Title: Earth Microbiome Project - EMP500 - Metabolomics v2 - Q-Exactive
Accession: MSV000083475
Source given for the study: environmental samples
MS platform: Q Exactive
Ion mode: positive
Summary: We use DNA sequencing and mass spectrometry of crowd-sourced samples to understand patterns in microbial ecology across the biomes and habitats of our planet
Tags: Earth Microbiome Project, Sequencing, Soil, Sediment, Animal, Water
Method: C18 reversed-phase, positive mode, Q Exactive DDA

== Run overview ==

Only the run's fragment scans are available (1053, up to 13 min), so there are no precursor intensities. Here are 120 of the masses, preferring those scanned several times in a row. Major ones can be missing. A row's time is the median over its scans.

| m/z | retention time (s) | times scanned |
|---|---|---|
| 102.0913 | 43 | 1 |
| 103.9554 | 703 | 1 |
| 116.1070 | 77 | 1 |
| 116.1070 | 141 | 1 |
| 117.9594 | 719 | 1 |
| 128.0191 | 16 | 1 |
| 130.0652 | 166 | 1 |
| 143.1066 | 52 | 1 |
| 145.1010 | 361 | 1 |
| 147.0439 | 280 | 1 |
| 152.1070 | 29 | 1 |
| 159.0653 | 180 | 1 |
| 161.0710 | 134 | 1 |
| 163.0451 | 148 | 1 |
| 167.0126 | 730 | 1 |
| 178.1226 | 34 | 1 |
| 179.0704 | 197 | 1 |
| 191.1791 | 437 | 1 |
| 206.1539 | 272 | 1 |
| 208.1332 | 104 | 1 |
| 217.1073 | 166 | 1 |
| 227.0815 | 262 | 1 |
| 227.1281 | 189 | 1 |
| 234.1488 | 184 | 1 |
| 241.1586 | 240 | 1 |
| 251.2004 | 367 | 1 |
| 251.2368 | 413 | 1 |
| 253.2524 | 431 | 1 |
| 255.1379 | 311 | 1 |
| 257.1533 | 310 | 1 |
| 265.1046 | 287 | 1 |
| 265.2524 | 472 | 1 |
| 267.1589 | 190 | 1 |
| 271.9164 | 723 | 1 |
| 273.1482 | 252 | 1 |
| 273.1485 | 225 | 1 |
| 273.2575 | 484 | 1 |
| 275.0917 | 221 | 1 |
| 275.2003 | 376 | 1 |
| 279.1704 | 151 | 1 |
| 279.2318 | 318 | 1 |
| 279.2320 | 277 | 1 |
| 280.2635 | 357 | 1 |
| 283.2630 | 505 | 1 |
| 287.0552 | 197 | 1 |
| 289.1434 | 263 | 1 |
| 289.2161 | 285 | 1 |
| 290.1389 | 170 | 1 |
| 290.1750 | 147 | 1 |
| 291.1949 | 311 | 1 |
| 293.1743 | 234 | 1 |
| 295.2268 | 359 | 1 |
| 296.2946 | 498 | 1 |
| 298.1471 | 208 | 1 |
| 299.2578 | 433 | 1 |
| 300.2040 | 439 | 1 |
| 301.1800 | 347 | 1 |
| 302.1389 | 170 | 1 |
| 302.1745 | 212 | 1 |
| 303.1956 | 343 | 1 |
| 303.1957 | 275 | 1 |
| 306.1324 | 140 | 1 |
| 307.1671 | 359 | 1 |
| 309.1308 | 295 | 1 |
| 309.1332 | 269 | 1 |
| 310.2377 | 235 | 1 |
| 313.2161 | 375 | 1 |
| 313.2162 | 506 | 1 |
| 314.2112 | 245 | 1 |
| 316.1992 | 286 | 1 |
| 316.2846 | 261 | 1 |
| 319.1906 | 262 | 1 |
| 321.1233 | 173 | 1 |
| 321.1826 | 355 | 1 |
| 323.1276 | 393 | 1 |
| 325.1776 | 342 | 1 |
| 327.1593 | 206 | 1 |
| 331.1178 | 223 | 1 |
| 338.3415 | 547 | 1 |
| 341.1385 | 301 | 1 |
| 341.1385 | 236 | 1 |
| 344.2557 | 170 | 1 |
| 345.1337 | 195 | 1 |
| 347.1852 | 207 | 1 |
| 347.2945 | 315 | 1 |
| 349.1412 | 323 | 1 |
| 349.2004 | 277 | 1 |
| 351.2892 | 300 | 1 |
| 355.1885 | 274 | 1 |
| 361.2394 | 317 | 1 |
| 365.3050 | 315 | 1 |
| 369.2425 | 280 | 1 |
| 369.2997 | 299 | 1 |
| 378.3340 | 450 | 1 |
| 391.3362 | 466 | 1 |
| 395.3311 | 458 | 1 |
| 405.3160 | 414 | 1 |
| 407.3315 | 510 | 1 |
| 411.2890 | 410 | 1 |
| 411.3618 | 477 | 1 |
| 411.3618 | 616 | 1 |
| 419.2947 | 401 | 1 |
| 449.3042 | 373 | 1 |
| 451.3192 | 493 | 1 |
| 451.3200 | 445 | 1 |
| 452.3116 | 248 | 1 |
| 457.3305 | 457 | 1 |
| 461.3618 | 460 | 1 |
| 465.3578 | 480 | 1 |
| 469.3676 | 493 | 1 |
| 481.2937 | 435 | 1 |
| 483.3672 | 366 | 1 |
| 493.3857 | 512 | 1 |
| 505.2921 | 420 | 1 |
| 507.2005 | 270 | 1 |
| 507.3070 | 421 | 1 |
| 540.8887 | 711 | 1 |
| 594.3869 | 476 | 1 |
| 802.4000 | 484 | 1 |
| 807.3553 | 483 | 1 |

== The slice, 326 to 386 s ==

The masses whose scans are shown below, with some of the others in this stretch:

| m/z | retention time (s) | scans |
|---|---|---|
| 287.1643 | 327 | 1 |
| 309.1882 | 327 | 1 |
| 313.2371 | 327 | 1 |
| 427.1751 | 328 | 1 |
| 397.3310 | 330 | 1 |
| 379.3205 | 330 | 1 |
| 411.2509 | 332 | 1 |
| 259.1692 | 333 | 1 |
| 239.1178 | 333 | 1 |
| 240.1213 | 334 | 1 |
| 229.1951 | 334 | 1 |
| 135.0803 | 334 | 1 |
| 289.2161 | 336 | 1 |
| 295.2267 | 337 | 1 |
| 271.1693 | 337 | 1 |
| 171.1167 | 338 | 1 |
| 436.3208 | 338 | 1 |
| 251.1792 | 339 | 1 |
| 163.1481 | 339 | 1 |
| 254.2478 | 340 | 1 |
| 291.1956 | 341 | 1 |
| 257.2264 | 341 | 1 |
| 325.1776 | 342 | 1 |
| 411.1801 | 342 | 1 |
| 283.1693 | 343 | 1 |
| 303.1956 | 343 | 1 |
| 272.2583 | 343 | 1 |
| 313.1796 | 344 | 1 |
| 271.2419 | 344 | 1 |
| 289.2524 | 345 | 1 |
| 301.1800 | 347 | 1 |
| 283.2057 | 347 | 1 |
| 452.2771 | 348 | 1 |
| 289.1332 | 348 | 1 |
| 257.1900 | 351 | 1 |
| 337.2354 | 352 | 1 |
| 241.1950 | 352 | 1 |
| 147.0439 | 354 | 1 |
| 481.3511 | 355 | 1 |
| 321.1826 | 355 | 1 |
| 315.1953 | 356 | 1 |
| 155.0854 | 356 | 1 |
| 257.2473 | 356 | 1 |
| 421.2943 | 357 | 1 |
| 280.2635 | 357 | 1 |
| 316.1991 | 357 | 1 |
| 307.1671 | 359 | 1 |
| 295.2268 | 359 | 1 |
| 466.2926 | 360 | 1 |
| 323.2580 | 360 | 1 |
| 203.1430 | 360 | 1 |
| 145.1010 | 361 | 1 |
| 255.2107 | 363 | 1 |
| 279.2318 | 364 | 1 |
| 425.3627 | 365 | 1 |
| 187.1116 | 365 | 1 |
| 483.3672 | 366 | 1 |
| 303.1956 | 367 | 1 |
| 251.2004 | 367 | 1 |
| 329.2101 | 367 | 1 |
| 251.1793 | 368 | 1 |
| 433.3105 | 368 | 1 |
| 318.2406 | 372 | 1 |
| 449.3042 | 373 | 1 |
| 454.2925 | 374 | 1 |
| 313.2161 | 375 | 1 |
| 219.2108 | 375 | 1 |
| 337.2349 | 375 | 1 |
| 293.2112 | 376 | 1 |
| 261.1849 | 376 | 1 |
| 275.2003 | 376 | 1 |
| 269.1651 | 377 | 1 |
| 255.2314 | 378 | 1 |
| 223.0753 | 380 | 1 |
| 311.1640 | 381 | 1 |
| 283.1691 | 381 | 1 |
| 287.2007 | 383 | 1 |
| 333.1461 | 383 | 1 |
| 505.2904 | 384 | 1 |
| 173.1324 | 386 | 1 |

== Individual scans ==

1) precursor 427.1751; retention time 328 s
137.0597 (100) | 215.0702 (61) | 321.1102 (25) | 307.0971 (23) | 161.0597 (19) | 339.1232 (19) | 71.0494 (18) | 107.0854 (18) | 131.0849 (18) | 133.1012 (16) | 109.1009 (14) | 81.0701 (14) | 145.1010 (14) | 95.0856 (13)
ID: Likely formula C24H26O7 ([M+H]+, ion C24H27O7+).
Candidates for C24H26O7 [M+H]+, with the chance of each: 0.12 CCCC(=O)OCC1c2cc(C=CC=O)cc(OC)c2OC1c1ccc(O)c(OC)c1 (in silico) | 0.88 none of these
Annotated peaks: 339.1232 = C20H19O5+ (C4H8O2 lost) | 307.0971 = C19H15O4+ | 215.0702 = C13H11O3+ | 161.0597 = C10H9O2+ | 137.0597 = C8H9O2+ | 109.1009 = C8H13+ | 107.0854 = C8H11+ | 95.0856 = C7H11+ | 81.0701 = C6H9+ | 71.0494 = C4H7O+

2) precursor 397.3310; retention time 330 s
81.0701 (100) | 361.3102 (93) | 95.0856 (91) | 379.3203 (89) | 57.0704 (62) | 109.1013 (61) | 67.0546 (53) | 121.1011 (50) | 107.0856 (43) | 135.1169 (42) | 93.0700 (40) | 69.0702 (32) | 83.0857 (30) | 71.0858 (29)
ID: Level 3: related to FA 20:2, with +C4H8O2 (+88.0524 Da). Ion C24H45O4+, neutral C24H44O4. The link is tentative.
Annotated peaks: 379.3203 = C24H43O3+ (H2O lost) | 361.3102 = C24H41O2+ (2 H2O lost) | 135.1169 = C10H15+ | 109.1013 = C8H13+ | 107.0856 = C8H11+ | 95.0856 = C7H11+ | 93.0700 = C7H9+ | 83.0857 = C6H11+ | 81.0701 = C6H9+ | 67.0546 = C5H7+

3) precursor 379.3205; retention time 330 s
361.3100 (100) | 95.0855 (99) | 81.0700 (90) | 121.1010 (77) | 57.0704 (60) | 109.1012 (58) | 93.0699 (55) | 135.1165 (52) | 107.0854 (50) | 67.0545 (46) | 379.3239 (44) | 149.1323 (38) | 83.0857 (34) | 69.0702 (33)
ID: Level 3: related to FA 18:3;O, with +C6H12 (+84.0939 Da). Formula C24H42O3, [M+H]+. Probably C6H12 more (longer chain); the site is not known. The link is tentative.
Annotated peaks: 379.3239 = C24H43O3+ (precursor) | 361.3100 = C24H41O2+ (H2O lost) | 149.1323 = C11H17+ | 135.1165 = C10H15+ | 109.1012 = C8H13+ | 107.0854 = C8H11+ | 95.0855 = C7H11+ | 93.0699 = C7H9+ | 83.0857 = C6H11+ | 81.0700 = C6H9+ | 69.0702 = C5H9+ | 67.0545 = C5H7+ | 57.0704 = C4H9+

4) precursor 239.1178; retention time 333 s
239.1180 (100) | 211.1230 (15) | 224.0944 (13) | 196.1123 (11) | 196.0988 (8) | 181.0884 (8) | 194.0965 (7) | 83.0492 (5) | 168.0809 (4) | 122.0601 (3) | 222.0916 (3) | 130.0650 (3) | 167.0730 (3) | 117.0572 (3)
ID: Likely formula C15H14N2O ([M+H]+, ion C15H15N2O+). Class: Indoles and derivatives.
Annotated peaks: 239.1180 = C15H15N2O+ (precursor) | 224.0944 = C14H12N2O+• | 222.0916 = C15H12NO+ (NH3 lost) | 211.1230 = C14H15N2+ (CO lost) | 196.1123 = C14H14N+ (HNCO lost) | 196.0988 = C13H12N2+• | 194.0965 = C14H12N+ (CH3NO lost) | 181.0884 = C13H11N+• | 168.0809 = C12H10N+ (C3H5NO lost) | 167.0730 = C12H9N+• | 130.0650 = C9H8N+ | 122.0601 = C7H8NO+ | 117.0572 = C8H7N+• | 83.0492 = C5H7O+

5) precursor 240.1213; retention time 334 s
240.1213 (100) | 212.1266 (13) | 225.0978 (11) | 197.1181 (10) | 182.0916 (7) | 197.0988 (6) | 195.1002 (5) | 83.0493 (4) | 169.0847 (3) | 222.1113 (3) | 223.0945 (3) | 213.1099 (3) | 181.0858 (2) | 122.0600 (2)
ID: Composition C15H15N2O+; not identified further. What was isolated is the M+1 isotope of that ion.

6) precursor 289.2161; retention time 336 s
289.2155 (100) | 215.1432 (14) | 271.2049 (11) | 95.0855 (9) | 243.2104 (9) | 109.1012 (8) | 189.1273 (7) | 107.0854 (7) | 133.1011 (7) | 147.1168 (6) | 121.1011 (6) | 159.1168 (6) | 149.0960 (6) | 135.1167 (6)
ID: Composition C19H29O2+; not identified further.
Annotated peaks: 289.2155 = C19H29O2+ (precursor) | 271.2049 = C19H27O+ (H2O lost) | 243.2104 = C18H27+ (CH2O2 lost) | 215.1432 = C15H19O+ (C4H10O lost) | 189.1273 = C13H17O+ | 149.0960 = C10H13O+ | 135.1167 = C10H15+ | 109.1012 = C8H13+ | 107.0854 = C8H11+ | 95.0855 = C7H11+

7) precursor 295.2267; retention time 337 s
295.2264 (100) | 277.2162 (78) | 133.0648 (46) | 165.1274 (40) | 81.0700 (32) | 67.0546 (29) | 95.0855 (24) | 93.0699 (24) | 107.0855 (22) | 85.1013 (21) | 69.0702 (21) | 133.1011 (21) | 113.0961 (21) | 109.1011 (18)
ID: Composition C18H31O3+; not identified further.
Annotated peaks: 295.2264 = C18H31O3+ (precursor) | 277.2162 = C18H29O2+ (H2O lost) | 165.1274 = C11H17O+ | 133.0648 = C9H9O+ | 113.0961 = C7H13O+ | 109.1011 = C8H13+ | 107.0855 = C8H11+ | 95.0855 = C7H11+ | 93.0699 = C7H9+ | 85.1013 = C6H13+ | 81.0700 = C6H9+ | 69.0702 = C5H9+ | 67.0546 = C5H7+

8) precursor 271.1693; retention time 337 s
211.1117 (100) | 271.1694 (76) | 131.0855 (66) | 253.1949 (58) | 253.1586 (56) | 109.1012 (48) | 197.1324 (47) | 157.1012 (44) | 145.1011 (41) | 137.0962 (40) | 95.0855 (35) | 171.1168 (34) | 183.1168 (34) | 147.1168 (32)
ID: Composition C18H23O2+; not identified further.
Annotated peaks: 271.1694 = C18H23O2+ (precursor) | 253.1586 = C18H21O+ (H2O lost) | 211.1117 = C15H15O+ (C3H8O lost) | 197.1324 = C15H17+ (C3H6O2 lost) | 183.1168 = C14H15+ (C4H8O2 lost) | 171.1168 = C13H15+ | 157.1012 = C12H13+ | 137.0962 = C9H13O+ | 109.1012 = C8H13+ | 95.0855 = C7H11+

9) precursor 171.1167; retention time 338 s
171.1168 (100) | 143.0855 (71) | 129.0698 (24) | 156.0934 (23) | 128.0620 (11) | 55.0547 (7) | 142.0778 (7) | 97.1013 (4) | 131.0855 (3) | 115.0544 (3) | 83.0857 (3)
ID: Composition C13H15+; not identified further.
Annotated peaks: 171.1168 = C13H15+ (precursor) | 156.0934 = C12H12+• | 143.0855 = C11H11+ (C2H4 lost) | 129.0698 = C10H9+ (C3H6 lost) | 128.0620 = C10H8+• | 115.0544 = C9H7+ (C4H8 lost) | 55.0547 = C4H7+

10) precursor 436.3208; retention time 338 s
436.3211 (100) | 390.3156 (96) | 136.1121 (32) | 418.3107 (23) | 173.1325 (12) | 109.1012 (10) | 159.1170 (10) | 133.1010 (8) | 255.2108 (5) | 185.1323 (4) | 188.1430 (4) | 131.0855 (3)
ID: Composition C29H42NO2+; not identified further. Class: Prenol lipids.
Annotated peaks: 436.3211 = C29H42NO2+ (precursor) | 418.3107 = C29H40NO+ (H2O lost) | 390.3156 = C28H40N+ (CH2O2 lost) | 255.2108 = C19H27+ | 188.1430 = C13H18N+ | 185.1323 = C14H17+ | 173.1325 = C13H17+ | 136.1121 = C9H14N+ | 109.1012 = C8H13+

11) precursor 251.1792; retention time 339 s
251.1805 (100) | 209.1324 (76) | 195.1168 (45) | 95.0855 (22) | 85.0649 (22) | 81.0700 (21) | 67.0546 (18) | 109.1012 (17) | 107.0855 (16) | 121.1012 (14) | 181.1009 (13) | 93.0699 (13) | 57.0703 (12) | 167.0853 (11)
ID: Composition C19H23+; not identified further.
Annotated peaks: 251.1805 = C19H23+ (precursor) | 209.1324 = C16H17+ (C3H6 lost) | 195.1168 = C15H15+ (C4H8 lost) | 181.1009 = C14H13+ (C5H10 lost) | 167.0853 = C13H11+ (C6H12 lost) | 109.1012 = C8H13+ | 107.0855 = C8H11+ | 95.0855 = C7H11+ | 93.0699 = C7H9+ | 81.0700 = C6H9+ | 67.0546 = C5H7+ | 57.0703 = C4H9+

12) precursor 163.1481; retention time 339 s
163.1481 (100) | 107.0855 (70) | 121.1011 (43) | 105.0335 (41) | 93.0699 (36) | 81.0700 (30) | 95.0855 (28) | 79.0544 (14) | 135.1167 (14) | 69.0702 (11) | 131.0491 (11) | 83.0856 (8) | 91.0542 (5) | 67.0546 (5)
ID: Composition C12H19+; not identified further.
Annotated peaks: 163.1481 = C12H19+ (precursor) | 135.1167 = C10H15+ (C2H4 lost) | 107.0855 = C8H11+ (C4H8 lost) | 95.0855 = C7H11+ (C5H8 lost) | 93.0699 = C7H9+ (C5H10 lost) | 91.0542 = C7H7+ (C5H12 lost) | 83.0856 = C6H11+ (C6H8 lost) | 81.0700 = C6H9+ (C6H10 lost) | 79.0544 = C6H7+ (C6H12 lost) | 69.0702 = C5H9+ (C7H10 lost) | 67.0546 = C5H7+ (C7H12 lost)

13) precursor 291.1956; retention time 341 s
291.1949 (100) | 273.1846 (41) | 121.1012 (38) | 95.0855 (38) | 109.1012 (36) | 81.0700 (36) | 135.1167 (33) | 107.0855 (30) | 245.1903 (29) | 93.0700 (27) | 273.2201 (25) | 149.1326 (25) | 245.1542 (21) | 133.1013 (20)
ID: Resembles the [M+H-H2O]+ spectrum of FA 18:3;O (m/z 277.2162); the precursor differs by +O -H2. Ion formula C18H27O3+. The formula is firmer than the structure.
Annotated peaks: 291.1949 = C18H27O3+ (precursor) | 273.1846 = C18H25O2+ (H2O lost) | 245.1903 = C17H25O+ (CH2O2 lost) | 245.1542 = C16H21O2+ (C2H6O lost) | 149.1326 = C11H17+ | 135.1167 = C10H15+ | 109.1012 = C8H13+ | 107.0855 = C8H11+ | 95.0855 = C7H11+ | 93.0700 = C7H9+ | 81.0700 = C6H9+

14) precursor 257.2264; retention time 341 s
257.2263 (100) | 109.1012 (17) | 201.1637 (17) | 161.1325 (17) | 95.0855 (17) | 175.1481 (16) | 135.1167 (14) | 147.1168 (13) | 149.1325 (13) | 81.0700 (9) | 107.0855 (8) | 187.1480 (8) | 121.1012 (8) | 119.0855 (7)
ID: Composition C19H29+; not identified further. Class: Steroids and steroid derivatives.
Annotated peaks: 257.2263 = C19H29+ (precursor) | 201.1637 = C15H21+ (C4H8 lost) | 187.1480 = C14H19+ (C5H10 lost) | 175.1481 = C13H19+ (C6H10 lost) | 161.1325 = C12H17+ (C7H12 lost) | 149.1325 = C11H17+ | 135.1167 = C10H15+ | 119.0855 = C9H11+ | 109.1012 = C8H13+ | 107.0855 = C8H11+ | 95.0855 = C7H11+ | 81.0700 = C6H9+

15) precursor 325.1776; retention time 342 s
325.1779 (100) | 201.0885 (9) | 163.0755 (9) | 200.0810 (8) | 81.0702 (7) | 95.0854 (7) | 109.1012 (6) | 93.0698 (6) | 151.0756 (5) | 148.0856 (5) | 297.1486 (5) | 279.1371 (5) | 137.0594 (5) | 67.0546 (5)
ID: Composition C19H26NaO3+; not identified further. This ion alone may not settle the call.
Annotated peaks: 325.1779 = C19H26NaO3+ (precursor) | 201.0885 = C11H14NaO2+ | 200.0810 = C11H13NaO2+• | 163.0755 = C10H11O2+ | 151.0756 = C9H11O2+ | 137.0594 = C8H9O2+ | 109.1012 = C8H13+ | 95.0854 = C7H11+ | 93.0698 = C7H9+ | 81.0702 = C6H9+ | 67.0546 = C5H7+

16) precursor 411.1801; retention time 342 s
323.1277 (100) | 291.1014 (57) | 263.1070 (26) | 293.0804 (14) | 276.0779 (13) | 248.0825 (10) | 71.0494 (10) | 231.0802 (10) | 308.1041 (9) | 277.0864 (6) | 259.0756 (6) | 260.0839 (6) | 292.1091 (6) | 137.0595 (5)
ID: Composition C24H27O6+; not identified further.
Annotated peaks: 323.1277 = C20H19O4+ (C4H8O2 lost) | 293.0804 = C18H13O4+ | 291.1014 = C19H15O3+ | 277.0864 = C18H13O3+ | 276.0779 = C18H12O3+• | 263.1070 = C18H15O2+ | 248.0825 = C17H12O2+• | 231.0802 = C17H11O+ | 137.0595 = C8H9O2+ | 71.0494 = C4H7O+

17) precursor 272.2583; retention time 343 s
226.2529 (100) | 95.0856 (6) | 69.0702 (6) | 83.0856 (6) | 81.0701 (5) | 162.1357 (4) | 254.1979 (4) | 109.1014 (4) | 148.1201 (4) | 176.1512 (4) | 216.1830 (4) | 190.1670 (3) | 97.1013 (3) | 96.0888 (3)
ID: Likely formula C16H33NO2 ([M+H]+, ion C16H34NO2+). Class: Carboxylic acids and derivatives.
Annotated peaks: 226.2529 = C15H32N+ (CH2O2 lost) | 95.0856 = C7H11+ | 83.0856 = C6H11+ | 81.0701 = C6H9+ | 69.0702 = C5H9+

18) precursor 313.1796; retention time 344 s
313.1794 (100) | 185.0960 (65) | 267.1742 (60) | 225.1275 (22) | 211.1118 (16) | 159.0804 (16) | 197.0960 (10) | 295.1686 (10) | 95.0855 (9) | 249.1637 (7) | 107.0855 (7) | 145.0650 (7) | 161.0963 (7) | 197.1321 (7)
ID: Level 3: related to the [M+H-H2O]+ ion of 7-hydroxy-1,4a-dimethyl-9-oxo-7-propan-2-yl-2,3,4,4b,5,6,10,10a-octahydrophenanthrene-1-carboxylic acid, CC(C)C1(O)C=C2C(=O)CC3C(C)(C(=O)O)CCCC3(C)C2CC1, with -H4 (-4.0313 Da). Ion formula C20H25O3+. The scaffold is a hypothesis.
Annotated peaks: 313.1794 = C20H25O3+ (precursor) | 295.1686 = C20H23O2+ (H2O lost) | 267.1742 = C19H23O+ (CH2O2 lost) | 249.1637 = C19H21+ (CH2O2 + H2O lost) | 225.1275 = C16H17O+ (C4H8O2 lost) | 211.1118 = C15H15O+ | 197.1321 = C15H17+ | 197.0960 = C14H13O+ | 185.0960 = C13H13O+ | 161.0963 = C11H13O+ | 159.0804 = C11H11O+ | 145.0650 = C10H9O+ | 107.0855 = C8H11+ | 95.0855 = C7H11+

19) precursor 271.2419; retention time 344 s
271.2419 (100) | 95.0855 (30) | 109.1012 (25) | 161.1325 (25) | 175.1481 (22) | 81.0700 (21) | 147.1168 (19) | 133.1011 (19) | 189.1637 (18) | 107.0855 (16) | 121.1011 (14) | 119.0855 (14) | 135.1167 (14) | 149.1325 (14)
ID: Composition C20H31+; not identified further.
Annotated peaks: 271.2419 = C20H31+ (precursor) | 189.1637 = C14H21+ (C6H10 lost) | 175.1481 = C13H19+ (C7H12 lost) | 161.1325 = C12H17+ | 149.1325 = C11H17+ | 135.1167 = C10H15+ | 119.0855 = C9H11+ | 109.1012 = C8H13+ | 107.0855 = C8H11+ | 95.0855 = C7H11+ | 81.0700 = C6H9+

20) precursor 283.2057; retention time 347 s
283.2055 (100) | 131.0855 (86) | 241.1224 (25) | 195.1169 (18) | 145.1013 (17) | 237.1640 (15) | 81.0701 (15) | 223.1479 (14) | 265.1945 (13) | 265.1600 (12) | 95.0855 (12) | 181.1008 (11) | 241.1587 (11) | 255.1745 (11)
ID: Composition C20H27O+; not identified further.
Annotated peaks: 283.2055 = C20H27O+ (precursor) | 265.1945 = C20H25+ (H2O lost) | 255.1745 = C18H23O+ (C2H4 lost) | 241.1587 = C17H21O+ (C3H6 lost) | 237.1640 = C18H21+ (C2H6O lost) | 223.1479 = C17H19+ (C3H8O lost) | 195.1169 = C15H15+ (C5H12O lost) | 181.1008 = C14H13+ | 95.0855 = C7H11+ | 81.0701 = C6H9+

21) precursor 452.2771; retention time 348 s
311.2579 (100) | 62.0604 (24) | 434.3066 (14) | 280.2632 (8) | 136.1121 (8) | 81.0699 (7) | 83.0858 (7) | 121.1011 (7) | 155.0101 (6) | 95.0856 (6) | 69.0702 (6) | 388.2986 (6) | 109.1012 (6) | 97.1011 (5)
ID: Fragments are those of a lysophosphatidylethanolamine. Mass fits LPE 16:1, C21H42NO7P, as [M+H]+.
Annotated peaks: 311.2579 = C19H35O3+ | 280.2632 = C18H34NO+ | 155.0101 = C3H8O5P+ | 136.1121 = C9H14N+ | 109.1012 = C8H13+ | 97.1011 = C7H13+ | 95.0856 = C7H11+ | 83.0858 = C6H11+ | 81.0699 = C6H9+ | 69.0702 = C5H9+ | 62.0604 = C2H8NO+

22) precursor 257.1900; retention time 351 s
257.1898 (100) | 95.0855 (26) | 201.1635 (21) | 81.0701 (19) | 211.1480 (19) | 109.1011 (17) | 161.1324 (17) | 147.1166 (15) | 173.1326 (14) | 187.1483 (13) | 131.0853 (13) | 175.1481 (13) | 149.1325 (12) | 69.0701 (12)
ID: Composition C18H25O+; not identified further.
Annotated peaks: 257.1898 = C18H25O+ (precursor) | 211.1480 = C16H19+ (C2H6O lost) | 201.1635 = C15H21+ (C3H4O lost) | 187.1483 = C14H19+ (C4H6O lost) | 175.1481 = C13H19+ (C5H6O lost) | 173.1326 = C13H17+ (C5H8O lost) | 161.1324 = C12H17+ (C6H8O lost) | 149.1325 = C11H17+ | 109.1011 = C8H13+ | 95.0855 = C7H11+ | 81.0701 = C6H9+ | 69.0701 = C5H9+

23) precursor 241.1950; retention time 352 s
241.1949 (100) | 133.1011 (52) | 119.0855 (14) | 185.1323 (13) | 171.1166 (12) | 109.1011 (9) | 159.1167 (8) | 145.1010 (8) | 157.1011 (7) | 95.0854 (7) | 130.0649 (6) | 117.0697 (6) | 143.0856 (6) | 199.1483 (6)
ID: Composition C18H25+; not identified further.
Candidates, with the chance of each: 0.35 19 norandrosterone, CC12CCC3C4CCC(O)CC4CCC3C1CCC2=O as [M+H-2H2O]+ | 0.05 CC1=CCC2C(C)(CCC3C(C)=CCCC32C)C1=O as [M+H-H2O]+ | 0.04 CC1(O)CCCC2(C)C1CCC13C=C(O)C(CCC12)C3 as [M+H-2H2O]+ | 0.04 C=C1C=C2CCCC3CC=CC4(C1C4(C)C)C23C as [M+H]+ | 0.52 none of these
Annotated peaks: 241.1949 = C18H25+ (precursor) | 199.1483 = C15H19+ (C3H6 lost) | 185.1323 = C14H17+ (C4H8 lost) | 171.1166 = C13H15+ (C5H10 lost) | 157.1011 = C12H13+ (C6H12 lost) | 143.0856 = C11H11+ (C7H14 lost) | 119.0855 = C9H11+ | 117.0697 = C9H9+ | 109.1011 = C8H13+ | 95.0854 = C7H11+

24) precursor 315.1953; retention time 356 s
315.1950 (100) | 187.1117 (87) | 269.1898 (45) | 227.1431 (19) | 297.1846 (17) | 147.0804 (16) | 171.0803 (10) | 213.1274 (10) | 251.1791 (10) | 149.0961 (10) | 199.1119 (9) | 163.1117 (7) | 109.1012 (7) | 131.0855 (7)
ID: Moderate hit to 1,4a-dimethyl-9-oxo-7-propan-2-yl-3,4,10,10a-tetrahydro-2H-phenanthrene-1-carboxylic acid, CC(C)c1ccc2c(c1)C(=O)CC1C(C)(C(=O)O)CCCC21C; C20H26O3 as [M+H]+. The formula is firmer than the structure. (Lipids and lipid-like molecules / Prenol lipids).
Annotated peaks: 315.1950 = C20H27O3+ (precursor) | 269.1898 = C19H25O+ (CH2O2 lost) | 251.1791 = C19H23+ (CH2O2 + H2O lost) | 227.1431 = C16H19O+ (C4H8O2 lost) | 213.1274 = C15H17O+ | 199.1119 = C14H15O+ | 187.1117 = C13H15O+ | 171.0803 = C12H11O+ | 147.0804 = C10H11O+

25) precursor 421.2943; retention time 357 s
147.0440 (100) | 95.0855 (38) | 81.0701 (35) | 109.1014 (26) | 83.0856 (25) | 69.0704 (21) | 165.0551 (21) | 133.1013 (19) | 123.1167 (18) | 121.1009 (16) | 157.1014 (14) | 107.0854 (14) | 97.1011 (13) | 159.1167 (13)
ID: Likely formula C25H40O5 ([M+H]+, ion C25H41O5+).
Annotated peaks: 165.0551 = C9H9O3+ | 157.1014 = C12H13+ | 147.0440 = C9H7O2+ | 123.1167 = C9H15+ | 109.1014 = C8H13+ | 107.0854 = C8H11+ | 97.1011 = C7H13+ | 95.0855 = C7H11+ | 83.0856 = C6H11+ | 81.0701 = C6H9+ | 69.0704 = C5H9+

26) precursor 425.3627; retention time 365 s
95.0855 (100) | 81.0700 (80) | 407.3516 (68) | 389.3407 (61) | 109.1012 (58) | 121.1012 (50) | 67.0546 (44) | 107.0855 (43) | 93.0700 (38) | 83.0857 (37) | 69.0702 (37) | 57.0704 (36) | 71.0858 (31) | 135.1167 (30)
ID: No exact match. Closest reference: MG 24:1 ([M+H]+ 441.3938), shifted by -16.0313 (-CH4). That gives C26H48O4 ([M+H]+). The formula is firmer than the structure.
Annotated peaks: 135.1167 = C10H15+ | 109.1012 = C8H13+ | 107.0855 = C8H11+ | 95.0855 = C7H11+ | 93.0700 = C7H9+ | 83.0857 = C6H11+ | 81.0700 = C6H9+ | 71.0858 = C5H11+ | 69.0702 = C5H9+ | 67.0546 = C5H7+ | 57.0704 = C4H9+

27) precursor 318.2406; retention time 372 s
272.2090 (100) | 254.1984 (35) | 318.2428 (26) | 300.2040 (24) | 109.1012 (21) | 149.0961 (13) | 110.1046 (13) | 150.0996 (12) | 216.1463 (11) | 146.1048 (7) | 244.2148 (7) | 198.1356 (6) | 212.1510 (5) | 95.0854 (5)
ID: Composition C18H33NNaO2+; not identified further. This ion alone may not settle the call.

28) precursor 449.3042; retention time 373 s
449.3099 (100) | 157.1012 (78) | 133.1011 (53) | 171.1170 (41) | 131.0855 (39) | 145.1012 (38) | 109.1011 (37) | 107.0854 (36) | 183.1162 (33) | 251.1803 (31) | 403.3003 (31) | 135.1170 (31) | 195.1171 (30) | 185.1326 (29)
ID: Level 3: related to the [M+H-2H2O]+ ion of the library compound, CC(C)=CC1CC(C2CCC3(C)C4=CCC5C(C)(C)C(O)CCC5(C)C4CC(C=O)=C23)C(O)O1, with +O (+15.9949 Da). That gives C30H41O3+. Probably an extra oxygen (hydroxylated or oxidized form); the site is not known. The link is tentative.
Annotated peaks: 449.3099 = C30H41O3+ (precursor) | 403.3003 = C29H39O+ (CH2O2 lost) | 251.1803 = C19H23+ | 195.1171 = C15H15+ | 185.1326 = C14H17+ | 183.1162 = C14H15+ | 171.1170 = C13H15+ | 157.1012 = C12H13+ | 135.1170 = C10H15+ | 109.1011 = C8H13+ | 107.0854 = C8H11+

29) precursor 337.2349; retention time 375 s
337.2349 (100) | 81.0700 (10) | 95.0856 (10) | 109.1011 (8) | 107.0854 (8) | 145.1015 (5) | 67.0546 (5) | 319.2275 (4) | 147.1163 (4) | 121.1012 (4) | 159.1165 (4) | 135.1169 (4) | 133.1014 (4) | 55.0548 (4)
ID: Composition C18H34NaO4+; not identified further. This ion alone may not settle the call.
Annotated peaks: 337.2349 = C18H34NaO4+ (precursor) | 135.1169 = C10H15+ | 109.1011 = C8H13+ | 107.0854 = C8H11+ | 95.0856 = C7H11+ | 81.0700 = C6H9+ | 67.0546 = C5H7+ | 55.0548 = C4H7+

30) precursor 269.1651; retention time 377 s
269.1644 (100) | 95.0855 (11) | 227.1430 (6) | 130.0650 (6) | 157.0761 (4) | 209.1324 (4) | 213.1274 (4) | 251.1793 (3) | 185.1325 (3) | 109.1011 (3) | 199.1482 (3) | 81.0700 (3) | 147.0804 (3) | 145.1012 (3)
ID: Candidate ion formulas, none certain: C17H21N2O+ 0.55. If right, neutral C17H20N2O, [M+H]+. If C17H21N2O+: assigned product ions: 227.1430 C16H19O+, 213.1274 C15H17O+, 209.1324 C16H17+, 199.1482 C15H19+, 185.1325 C14H17+, 157.0761 C10H9N2+, 147.0804 C10H11O+, 130.0650 C9H8N+, 109.1011 C8H13+, 95.0855 C7H11+, 81.0700 C6H9+.

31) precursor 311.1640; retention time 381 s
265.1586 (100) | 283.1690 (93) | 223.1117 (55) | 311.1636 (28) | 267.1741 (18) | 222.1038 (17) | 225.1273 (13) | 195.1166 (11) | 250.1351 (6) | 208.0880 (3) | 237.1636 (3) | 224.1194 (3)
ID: Composition C20H23O3+; not identified further.
Annotated peaks: 311.1636 = C20H23O3+ (precursor) | 283.1690 = C19H23O2+ (CO lost) | 267.1741 = C19H23O+ (CO2 lost) | 265.1586 = C19H21O+ (CH2O2 lost) | 225.1273 = C16H17O+ (C4H6O2 lost) | 223.1117 = C16H15O+ (C4H8O2 lost) | 222.1038 = C16H14O+• | 195.1166 = C15H15+

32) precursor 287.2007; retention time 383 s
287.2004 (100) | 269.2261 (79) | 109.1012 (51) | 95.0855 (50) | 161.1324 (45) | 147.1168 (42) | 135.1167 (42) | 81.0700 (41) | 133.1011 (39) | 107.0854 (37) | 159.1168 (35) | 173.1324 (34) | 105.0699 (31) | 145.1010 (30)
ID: Composition C19H27O2+; not identified further.
Annotated peaks: 287.2004 = C19H27O2+ (precursor) | 173.1324 = C13H17+ | 161.1324 = C12H17+ | 135.1167 = C10H15+ | 109.1012 = C8H13+ | 107.0854 = C8H11+ | 105.0699 = C8H9+ | 95.0855 = C7H11+ | 81.0700 = C6H9+

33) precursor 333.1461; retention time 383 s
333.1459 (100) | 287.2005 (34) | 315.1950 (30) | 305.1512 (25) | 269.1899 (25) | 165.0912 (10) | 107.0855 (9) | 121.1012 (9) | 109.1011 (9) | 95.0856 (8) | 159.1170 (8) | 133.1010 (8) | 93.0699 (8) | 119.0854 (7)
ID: Ion formula probably C20H22NaO3+. This ion alone may not settle the call.
Annotated peaks: 333.1459 = C20H22NaO3+ (precursor) | 305.1512 = C19H22NaO2+ (CO lost) | 165.0912 = C10H13O2+ | 119.0854 = C9H11+ | 109.1011 = C8H13+ | 107.0855 = C8H11+ | 95.0856 = C7H11+ | 93.0699 = C7H9+

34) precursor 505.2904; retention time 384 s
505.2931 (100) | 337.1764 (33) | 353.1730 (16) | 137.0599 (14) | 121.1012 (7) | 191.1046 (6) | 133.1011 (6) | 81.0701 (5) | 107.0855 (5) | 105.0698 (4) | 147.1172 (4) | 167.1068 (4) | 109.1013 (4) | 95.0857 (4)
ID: By mass alone: 167.1068 C10H15O2+, 137.0599 C8H9O2+, 109.1013 C8H13+, 107.0855 C8H11+, 105.0698 C8H9+, 95.0857 C7H11+, 81.0701 C6H9+.

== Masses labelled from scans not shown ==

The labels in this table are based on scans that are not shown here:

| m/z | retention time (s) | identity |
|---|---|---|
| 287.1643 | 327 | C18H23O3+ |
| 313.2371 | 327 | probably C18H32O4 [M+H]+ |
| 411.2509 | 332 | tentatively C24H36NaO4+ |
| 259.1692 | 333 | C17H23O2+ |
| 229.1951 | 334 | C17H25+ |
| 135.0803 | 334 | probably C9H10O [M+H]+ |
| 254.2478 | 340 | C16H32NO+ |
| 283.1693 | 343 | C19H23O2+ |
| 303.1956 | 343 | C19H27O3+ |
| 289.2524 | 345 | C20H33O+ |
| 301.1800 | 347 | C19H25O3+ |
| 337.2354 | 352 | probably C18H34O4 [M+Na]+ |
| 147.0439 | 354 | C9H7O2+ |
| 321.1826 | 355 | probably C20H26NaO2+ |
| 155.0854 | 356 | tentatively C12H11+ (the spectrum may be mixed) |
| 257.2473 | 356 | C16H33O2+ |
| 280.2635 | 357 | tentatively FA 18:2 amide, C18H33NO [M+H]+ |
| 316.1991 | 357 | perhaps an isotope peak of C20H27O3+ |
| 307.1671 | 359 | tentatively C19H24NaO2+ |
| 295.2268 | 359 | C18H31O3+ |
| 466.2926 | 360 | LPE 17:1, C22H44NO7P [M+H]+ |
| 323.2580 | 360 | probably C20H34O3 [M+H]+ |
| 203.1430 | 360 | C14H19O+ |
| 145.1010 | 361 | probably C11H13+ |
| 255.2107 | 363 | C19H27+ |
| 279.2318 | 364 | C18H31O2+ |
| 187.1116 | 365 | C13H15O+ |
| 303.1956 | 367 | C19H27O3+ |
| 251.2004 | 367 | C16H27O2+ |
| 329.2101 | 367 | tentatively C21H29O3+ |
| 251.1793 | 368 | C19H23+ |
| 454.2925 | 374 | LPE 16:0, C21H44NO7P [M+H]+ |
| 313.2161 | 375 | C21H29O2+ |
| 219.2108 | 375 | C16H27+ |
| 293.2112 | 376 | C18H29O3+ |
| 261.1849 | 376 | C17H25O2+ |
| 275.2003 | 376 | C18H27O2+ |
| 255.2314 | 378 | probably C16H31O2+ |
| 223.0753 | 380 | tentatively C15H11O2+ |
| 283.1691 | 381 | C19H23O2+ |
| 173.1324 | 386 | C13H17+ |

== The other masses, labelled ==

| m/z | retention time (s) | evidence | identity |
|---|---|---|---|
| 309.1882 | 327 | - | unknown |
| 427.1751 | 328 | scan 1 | probably C24H26O7 [M+H]+ |
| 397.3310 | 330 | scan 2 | C24H45O4+ |
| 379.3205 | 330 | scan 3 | probably C24H42O3 [M+H]+ |
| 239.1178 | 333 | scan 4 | probably C15H14N2O [M+H]+ |
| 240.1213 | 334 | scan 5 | perhaps an isotope peak of C15H15N2O+ |
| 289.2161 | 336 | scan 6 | C19H29O2+ |
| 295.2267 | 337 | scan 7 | C18H31O3+ |
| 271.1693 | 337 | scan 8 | C18H23O2+ |
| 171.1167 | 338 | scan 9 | C13H15+ |
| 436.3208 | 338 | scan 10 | C29H42NO2+ |
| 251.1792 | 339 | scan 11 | C19H23+ |
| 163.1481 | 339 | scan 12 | C12H19+ |
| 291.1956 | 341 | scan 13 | C18H27O3+ |
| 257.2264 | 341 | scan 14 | C19H29+ |
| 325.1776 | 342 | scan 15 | probably C19H26NaO3+ |
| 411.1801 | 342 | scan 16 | C24H27O6+ |
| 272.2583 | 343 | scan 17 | probably C16H33NO2 [M+H]+ |
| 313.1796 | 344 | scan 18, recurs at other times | C20H25O3+ (perhaps background, or a peak's tail) |
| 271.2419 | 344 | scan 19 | C20H31+ |
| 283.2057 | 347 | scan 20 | C20H27O+ |
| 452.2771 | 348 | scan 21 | LPE 16:1, C21H42NO7P [M+H]+ |
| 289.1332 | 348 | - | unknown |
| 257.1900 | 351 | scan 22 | C18H25O+ |
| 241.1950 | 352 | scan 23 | C18H25+ |
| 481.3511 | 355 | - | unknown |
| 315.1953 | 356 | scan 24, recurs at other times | tentatively 1,4a-dimethyl-9-oxo-7-propan-2-yl-3,4,10,10a-tetrahydro-2H-phenanthrene-1-carboxylic acid or an isomer, C20H26O3 [M+H]+ (perhaps background, or a peak's tail) |
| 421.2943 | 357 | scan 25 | probably C25H40O5 [M+H]+ |
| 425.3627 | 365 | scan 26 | probably C26H48O4 [M+H]+ |
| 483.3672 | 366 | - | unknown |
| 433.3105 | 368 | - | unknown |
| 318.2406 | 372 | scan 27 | probably C18H33NNaO2+ |
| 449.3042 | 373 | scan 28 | C30H41O3+ |
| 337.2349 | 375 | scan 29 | probably C18H34NaO4+ |
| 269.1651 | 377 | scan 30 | unknown |
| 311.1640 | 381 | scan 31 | C20H23O3+ |
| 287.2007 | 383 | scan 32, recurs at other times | C19H27O2+ (perhaps background, or a peak's tail) |
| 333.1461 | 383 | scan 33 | tentatively C20H22NaO3+ |
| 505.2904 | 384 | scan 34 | unknown |